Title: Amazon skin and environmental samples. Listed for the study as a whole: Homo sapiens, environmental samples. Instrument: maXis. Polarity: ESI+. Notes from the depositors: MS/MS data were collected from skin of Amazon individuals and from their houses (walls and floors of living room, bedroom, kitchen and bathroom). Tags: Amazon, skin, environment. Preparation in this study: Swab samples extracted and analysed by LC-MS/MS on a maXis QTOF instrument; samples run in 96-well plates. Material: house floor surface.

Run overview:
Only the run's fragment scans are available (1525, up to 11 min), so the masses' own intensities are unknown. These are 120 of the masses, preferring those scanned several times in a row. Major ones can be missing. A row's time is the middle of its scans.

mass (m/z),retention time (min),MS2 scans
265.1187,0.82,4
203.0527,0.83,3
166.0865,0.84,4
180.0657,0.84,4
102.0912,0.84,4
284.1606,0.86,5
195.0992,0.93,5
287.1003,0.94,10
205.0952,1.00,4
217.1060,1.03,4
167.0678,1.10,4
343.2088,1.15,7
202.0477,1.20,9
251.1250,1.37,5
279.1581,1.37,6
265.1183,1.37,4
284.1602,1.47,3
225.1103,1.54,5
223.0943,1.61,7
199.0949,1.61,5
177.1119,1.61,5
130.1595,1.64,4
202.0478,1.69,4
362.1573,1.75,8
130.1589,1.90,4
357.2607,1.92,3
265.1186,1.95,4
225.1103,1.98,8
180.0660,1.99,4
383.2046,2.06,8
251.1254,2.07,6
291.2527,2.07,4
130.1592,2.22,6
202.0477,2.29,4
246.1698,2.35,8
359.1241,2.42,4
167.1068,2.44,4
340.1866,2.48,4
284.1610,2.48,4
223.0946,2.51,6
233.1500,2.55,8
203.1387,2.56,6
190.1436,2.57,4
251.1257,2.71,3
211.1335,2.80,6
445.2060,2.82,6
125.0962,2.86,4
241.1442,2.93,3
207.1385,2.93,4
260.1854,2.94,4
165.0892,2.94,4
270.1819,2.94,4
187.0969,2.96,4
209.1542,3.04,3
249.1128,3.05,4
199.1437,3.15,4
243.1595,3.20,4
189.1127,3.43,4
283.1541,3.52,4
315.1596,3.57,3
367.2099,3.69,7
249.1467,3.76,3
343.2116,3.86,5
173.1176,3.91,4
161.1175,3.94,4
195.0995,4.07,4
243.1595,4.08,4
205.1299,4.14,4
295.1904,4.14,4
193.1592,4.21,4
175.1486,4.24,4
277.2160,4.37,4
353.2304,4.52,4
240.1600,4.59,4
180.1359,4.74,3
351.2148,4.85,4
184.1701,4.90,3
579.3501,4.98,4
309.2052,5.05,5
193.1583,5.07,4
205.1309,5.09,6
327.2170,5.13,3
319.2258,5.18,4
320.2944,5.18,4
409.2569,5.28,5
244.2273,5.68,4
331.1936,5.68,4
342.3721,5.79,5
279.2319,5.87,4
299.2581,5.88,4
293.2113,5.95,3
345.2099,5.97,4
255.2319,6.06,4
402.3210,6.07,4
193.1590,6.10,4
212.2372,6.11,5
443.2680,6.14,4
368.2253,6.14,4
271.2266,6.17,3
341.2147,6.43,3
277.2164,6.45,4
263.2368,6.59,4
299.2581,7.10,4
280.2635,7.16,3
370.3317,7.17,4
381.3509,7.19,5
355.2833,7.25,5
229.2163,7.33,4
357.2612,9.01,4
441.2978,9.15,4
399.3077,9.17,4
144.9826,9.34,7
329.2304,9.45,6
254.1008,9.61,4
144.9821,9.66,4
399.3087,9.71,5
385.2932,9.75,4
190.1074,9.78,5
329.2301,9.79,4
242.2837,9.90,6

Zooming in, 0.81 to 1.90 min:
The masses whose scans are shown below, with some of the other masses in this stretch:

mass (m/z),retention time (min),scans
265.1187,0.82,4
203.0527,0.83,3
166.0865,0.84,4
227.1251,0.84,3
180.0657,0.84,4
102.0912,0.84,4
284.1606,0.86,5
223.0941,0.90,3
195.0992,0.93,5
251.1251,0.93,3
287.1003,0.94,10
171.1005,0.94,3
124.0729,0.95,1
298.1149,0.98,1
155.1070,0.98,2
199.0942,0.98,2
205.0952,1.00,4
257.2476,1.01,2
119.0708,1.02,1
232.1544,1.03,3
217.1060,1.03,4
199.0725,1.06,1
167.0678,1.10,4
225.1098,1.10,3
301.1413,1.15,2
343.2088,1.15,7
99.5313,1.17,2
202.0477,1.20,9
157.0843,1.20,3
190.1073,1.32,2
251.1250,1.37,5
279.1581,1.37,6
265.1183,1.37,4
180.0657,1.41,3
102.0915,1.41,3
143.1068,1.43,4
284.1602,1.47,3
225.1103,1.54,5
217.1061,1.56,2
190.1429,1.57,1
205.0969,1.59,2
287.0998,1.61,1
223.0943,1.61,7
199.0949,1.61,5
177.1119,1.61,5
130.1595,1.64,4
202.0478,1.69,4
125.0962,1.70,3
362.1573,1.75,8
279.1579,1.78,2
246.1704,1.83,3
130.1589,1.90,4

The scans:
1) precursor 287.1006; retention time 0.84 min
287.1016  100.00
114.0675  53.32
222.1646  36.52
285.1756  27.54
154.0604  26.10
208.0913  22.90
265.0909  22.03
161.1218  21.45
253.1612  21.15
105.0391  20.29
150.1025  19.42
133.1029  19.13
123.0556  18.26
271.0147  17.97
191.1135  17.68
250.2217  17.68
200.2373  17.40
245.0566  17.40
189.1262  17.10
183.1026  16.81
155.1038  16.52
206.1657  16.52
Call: The ion is C13H16N2NaO4+. Another ion of the same compound would help confirm this. Much of the strong signal is not assigned to this ion.

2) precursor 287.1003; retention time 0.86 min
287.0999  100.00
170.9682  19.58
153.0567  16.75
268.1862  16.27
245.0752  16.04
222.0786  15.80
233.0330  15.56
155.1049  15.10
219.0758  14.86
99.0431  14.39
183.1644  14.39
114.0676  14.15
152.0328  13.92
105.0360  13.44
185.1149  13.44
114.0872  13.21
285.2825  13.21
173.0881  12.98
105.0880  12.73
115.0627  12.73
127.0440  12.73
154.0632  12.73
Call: The ion is C13H16N2NaO4+. Another ion of the same compound would help confirm this.

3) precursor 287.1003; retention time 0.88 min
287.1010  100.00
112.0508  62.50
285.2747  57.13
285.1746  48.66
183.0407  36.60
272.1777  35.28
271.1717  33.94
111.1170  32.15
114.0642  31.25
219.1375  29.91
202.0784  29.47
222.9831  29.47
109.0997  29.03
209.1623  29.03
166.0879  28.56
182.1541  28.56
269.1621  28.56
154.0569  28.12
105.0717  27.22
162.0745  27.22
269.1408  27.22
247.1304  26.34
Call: The ion is C13H16N2NaO4+. Another ion of the same compound would help confirm this. Much of the strong signal is not assigned to this ion.

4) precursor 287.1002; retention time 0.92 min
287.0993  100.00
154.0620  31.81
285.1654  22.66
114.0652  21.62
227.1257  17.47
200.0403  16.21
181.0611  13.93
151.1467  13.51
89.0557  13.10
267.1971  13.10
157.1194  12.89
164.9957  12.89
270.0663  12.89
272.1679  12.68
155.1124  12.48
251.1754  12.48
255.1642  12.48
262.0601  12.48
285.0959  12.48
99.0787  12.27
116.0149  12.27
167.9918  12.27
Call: The ion is C13H16N2NaO4+. Another ion of the same compound would help confirm this.

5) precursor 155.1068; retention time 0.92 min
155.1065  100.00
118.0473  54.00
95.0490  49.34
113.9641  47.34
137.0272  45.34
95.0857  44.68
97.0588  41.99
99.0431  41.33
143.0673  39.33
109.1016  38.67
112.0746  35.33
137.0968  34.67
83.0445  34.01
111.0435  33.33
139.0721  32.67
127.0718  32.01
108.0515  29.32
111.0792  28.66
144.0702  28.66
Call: Likely formula C9H14O2 ([M+H]+, ion C9H15O2+).

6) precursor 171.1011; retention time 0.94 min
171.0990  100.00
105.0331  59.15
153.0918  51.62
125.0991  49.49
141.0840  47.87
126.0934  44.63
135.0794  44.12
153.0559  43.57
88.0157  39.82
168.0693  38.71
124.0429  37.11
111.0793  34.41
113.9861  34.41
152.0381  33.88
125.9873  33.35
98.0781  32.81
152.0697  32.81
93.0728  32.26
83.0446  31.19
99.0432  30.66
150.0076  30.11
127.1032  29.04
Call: Precursor loses 2 H2O to 135.0794, C2H4O2 to 111.0793. Fragments with one fitting formula: 153.0918 C9H13O2+.

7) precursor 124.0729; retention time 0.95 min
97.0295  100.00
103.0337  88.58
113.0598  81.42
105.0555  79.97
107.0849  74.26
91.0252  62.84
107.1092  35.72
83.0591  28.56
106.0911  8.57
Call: Tentative composition C5H11NNaO+. Another ion of the same compound would help confirm this.

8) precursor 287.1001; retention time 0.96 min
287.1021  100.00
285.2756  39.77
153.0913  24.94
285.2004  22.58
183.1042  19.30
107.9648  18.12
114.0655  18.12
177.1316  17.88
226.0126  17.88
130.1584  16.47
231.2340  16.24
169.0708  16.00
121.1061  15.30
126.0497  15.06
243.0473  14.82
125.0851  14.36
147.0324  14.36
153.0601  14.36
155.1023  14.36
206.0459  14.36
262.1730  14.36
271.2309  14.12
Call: Tentative composition C13H16N2NaO4+. Another ion of the same compound would help confirm this. Much of the strong signal is not assigned to this ion.

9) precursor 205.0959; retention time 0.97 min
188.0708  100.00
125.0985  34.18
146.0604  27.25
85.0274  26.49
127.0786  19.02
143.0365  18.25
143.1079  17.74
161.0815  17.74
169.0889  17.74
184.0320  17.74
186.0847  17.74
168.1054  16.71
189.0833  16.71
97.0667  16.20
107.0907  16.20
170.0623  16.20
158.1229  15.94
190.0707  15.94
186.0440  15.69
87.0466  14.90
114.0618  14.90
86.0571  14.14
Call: Tentative composition C11H13N2O2+. A better scan would help confirm this. Much of the strong signal is not assigned to this ion.

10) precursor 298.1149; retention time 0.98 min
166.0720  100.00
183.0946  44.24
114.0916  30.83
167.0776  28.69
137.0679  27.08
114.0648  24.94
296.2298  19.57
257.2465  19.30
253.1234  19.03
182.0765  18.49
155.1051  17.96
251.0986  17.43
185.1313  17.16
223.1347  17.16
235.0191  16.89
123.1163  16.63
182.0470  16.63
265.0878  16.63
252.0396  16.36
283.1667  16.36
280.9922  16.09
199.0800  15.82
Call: Tentative composition C11H16N5O5+.

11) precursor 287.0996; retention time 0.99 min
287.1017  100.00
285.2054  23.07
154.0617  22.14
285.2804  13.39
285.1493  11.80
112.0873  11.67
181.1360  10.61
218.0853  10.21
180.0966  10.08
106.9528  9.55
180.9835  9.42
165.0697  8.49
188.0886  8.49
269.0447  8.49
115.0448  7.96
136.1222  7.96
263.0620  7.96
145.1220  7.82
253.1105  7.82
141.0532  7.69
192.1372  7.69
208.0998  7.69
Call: Tentative composition C13H16N2NaO4+. Another ion of the same compound would help confirm this.

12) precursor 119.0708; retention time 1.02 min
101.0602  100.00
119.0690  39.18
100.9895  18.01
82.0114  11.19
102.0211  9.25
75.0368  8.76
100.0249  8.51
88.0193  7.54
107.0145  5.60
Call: Likely formula C5H10O3 ([M+H]+, ion C5H11O3+).
Assigned peaks: m/z 101.0602 C5H9O2+ | m/z 119.0690 C5H11O3+ precursor

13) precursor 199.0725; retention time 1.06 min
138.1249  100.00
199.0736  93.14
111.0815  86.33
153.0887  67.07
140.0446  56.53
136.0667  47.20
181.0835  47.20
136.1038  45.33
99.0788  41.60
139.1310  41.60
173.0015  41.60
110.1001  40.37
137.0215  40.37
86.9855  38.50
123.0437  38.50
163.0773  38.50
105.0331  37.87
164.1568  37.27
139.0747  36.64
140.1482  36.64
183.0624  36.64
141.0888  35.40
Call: Fragments with one fitting formula: 111.0815 C7H11O+.

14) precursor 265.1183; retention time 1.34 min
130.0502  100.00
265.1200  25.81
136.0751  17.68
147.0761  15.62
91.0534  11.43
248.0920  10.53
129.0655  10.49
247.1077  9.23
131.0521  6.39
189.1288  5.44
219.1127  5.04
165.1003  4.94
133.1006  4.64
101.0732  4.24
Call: [M+H]+ of C13H16N2O4. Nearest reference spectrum Phenylacetylglutamine, C(C(=O)NC(CCC(N)=O)C(=O)O)c1ccccc1; the fit is partial, so an isomer is as likely.
Assigned peaks: m/z 91.0534 C7H7+ | m/z 129.0655 C5H9N2O2+ | m/z 130.0502 C5H8NO3+ | m/z 136.0751 C8H10NO+ | m/z 147.0761 C5H11N2O3+ | m/z 247.1077 C13H15N2O3+ | m/z 248.0920 C13H14NO4+ | m/z 265.1200 C13H17N2O4+ precursor

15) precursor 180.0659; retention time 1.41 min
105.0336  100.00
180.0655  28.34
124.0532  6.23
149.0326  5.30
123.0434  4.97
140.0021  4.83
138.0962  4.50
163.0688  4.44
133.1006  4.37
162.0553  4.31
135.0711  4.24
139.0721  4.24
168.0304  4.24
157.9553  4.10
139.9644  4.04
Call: The ion is C9H10NO3+.
Assigned peaks: m/z 105.0336 C7H5O+ | m/z 123.0434 C7H7O2+ | m/z 162.0553 C9H8NO2+ | m/z 180.0655 C9H10NO3+ precursor

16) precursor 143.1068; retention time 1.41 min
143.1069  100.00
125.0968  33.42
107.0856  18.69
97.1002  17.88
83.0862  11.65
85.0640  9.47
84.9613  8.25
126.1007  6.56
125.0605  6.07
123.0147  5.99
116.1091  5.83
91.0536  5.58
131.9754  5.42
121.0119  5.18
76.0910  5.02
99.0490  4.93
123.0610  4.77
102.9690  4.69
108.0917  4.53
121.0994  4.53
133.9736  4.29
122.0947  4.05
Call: The ion is C8H15O2+.
Ranked candidates for C8H14O2 [M+H]+: CCCC1CCCC(=O)O1, p=23% | 4,6-dimethyloxepan-2-one, CC1COC(=O)CC(C)C1, p=12% | 6,7-dimethyloxepan-2-one, CC1CCCC(=O)OC1C, p=10% | gamma-Octanolactone, CCCCC1CCC(=O)O1, p=4% | 3-Butyldihydrofuran-2(3H)-one, CCCCC1CCOC1=O, p=3% | not listed, p=48%
Assigned peaks: m/z 83.0862 C6H11+ | m/z 85.0640 C5H9O+ | m/z 91.0536 C7H7+ | m/z 97.1002 C7H13+ | m/z 107.0856 C8H11+ | m/z 125.0968 C8H13O+ | m/z 143.1069 C8H15O2+ precursor

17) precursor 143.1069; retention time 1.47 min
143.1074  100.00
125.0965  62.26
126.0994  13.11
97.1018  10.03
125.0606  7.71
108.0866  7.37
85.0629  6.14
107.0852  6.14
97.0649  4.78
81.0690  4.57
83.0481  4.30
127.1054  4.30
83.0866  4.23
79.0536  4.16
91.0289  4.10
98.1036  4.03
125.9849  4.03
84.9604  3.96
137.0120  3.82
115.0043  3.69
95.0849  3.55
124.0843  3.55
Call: Likely formula C8H14O2 ([M+H]+, ion C8H15O2+).
Ranked candidates for C8H14O2 [M+H]+: gamma-Octanolactone, CCCCC1CCC(=O)O1, p=9% | 3,6-Octanedione, CCC(=O)CCC(=O)CC, p=4% | 6-methylheptane-2,5-dione, CC(=O)CCC(=O)C(C)C, p=4% | 3-methylheptane-2,6-dione, CC(=O)CCC(C)C(C)=O, p=3% | 2,5-Octanedione, CCCC(=O)CCC(C)=O, p=3% | not listed, p=77%
Assigned peaks: m/z 79.0536 C6H7+ | m/z 81.0690 C6H9+ | m/z 83.0481 C5H7O+ | m/z 83.0866 C6H11+ | m/z 95.0849 C7H11+ | m/z 97.0649 C6H9O+ | m/z 97.1018 C7H13+ | m/z 107.0852 C8H11+ | m/z 125.0965 C8H13O+ | m/z 143.1074 C8H15O2+ precursor

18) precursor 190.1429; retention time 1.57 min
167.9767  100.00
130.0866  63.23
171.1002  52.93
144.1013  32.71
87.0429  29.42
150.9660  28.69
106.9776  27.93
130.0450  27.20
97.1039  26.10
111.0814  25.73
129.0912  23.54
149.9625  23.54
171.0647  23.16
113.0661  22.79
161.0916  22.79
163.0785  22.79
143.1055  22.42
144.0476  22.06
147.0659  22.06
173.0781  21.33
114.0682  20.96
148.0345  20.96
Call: Tentative composition C9H20NO3+. The call may need more than this one scan. Much of the strong signal is not assigned to this ion.

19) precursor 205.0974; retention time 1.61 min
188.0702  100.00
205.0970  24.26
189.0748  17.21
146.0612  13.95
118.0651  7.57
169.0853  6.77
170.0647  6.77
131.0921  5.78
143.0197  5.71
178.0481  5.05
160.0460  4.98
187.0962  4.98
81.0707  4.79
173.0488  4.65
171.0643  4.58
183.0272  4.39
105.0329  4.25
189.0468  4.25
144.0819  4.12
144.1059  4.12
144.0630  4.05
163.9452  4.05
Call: Likely formula C11H12N2O2 ([M+H]+, ion C11H13N2O2+).
Ranked candidates for C11H12N2O2 [M+H]+: 2-(1H-indol-3-ylmethylamino)acetic acid, O=C(O)CNCc1c[nH]c2ccccc12, p=15% | Tryptophan, NC(Cc1c[nH]c2ccccc12)C(=O)O, p=8% | not listed, p=77%
Assigned peaks: m/z 81.0707 C6H9+ | m/z 105.0329 C7H5O+ | m/z 118.0651 C8H8N+ | m/z 188.0702 C11H10NO2+ | m/z 205.0970 C11H13N2O2+ precursor

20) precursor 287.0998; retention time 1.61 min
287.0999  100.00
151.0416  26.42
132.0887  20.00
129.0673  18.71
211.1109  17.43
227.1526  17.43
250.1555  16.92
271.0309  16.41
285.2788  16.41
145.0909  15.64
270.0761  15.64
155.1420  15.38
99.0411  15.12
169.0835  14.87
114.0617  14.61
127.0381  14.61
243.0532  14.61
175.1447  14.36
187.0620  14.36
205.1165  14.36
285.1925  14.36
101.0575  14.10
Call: Tentative composition C13H16N2NaO4+. Another ion of the same compound would help confirm this. Much of the strong signal is not assigned to this ion.

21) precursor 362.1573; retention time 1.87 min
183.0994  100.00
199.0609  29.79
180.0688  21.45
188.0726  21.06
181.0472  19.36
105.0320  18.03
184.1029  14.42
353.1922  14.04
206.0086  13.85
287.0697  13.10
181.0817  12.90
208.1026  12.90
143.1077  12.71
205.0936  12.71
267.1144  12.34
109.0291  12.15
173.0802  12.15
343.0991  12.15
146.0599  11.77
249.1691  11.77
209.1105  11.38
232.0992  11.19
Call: Fragments with one fitting formula: 143.1077 C8H15O2+, 109.0291 C6H5O2+.

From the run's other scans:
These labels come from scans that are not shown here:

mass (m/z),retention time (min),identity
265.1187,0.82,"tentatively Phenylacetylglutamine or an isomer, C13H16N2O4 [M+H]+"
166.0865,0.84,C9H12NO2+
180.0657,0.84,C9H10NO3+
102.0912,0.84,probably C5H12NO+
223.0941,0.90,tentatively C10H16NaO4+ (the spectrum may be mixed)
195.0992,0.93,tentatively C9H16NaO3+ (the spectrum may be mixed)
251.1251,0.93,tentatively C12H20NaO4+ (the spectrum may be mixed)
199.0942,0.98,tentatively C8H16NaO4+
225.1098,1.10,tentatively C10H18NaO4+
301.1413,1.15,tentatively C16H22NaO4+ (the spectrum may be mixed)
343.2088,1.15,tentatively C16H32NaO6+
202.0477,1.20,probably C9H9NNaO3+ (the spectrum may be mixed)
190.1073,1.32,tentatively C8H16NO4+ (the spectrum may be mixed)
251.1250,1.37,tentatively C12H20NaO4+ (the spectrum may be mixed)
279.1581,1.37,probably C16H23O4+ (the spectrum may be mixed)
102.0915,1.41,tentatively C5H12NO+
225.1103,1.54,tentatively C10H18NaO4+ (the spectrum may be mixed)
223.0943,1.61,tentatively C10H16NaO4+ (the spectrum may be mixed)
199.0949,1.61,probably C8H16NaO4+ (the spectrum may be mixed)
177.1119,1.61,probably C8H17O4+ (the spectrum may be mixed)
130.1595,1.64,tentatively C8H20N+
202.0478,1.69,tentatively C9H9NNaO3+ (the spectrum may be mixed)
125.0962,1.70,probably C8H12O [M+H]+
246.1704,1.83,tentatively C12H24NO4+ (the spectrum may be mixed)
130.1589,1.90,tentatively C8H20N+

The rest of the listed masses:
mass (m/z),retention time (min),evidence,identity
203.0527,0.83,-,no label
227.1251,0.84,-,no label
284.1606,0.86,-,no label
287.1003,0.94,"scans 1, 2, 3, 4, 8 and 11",probably C13H16N2NaO4+ (the spectrum may be mixed)
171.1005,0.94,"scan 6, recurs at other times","no label (perhaps background, or a peak's tail)"
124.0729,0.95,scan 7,tentatively C5H11NNaO+
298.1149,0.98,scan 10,tentatively C11H16N5O5+
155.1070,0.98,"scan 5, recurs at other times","probably C9H14O2 [M+H]+ (perhaps background, or a peak's tail)"
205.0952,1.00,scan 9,tentatively C11H13N2O2+ (the spectrum may be mixed)
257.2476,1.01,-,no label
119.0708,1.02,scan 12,probably C5H10O3 [M+H]+
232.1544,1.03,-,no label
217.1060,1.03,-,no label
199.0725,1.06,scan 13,no label
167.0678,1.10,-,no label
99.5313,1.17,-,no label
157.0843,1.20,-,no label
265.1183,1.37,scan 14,"tentatively Phenylacetylglutamine or an isomer, C13H16N2O4 [M+H]+"
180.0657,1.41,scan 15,C9H10NO3+
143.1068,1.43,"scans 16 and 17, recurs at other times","probably C8H14O2 [M+H]+ (perhaps background, or a peak's tail)"
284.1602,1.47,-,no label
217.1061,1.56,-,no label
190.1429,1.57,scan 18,tentatively C9H20NO3+ (the spectrum may be mixed)
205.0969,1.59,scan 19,probably C11H12N2O2 [M+H]+
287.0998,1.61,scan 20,tentatively C13H16N2NaO4+ (the spectrum may be mixed)
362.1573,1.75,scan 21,no label
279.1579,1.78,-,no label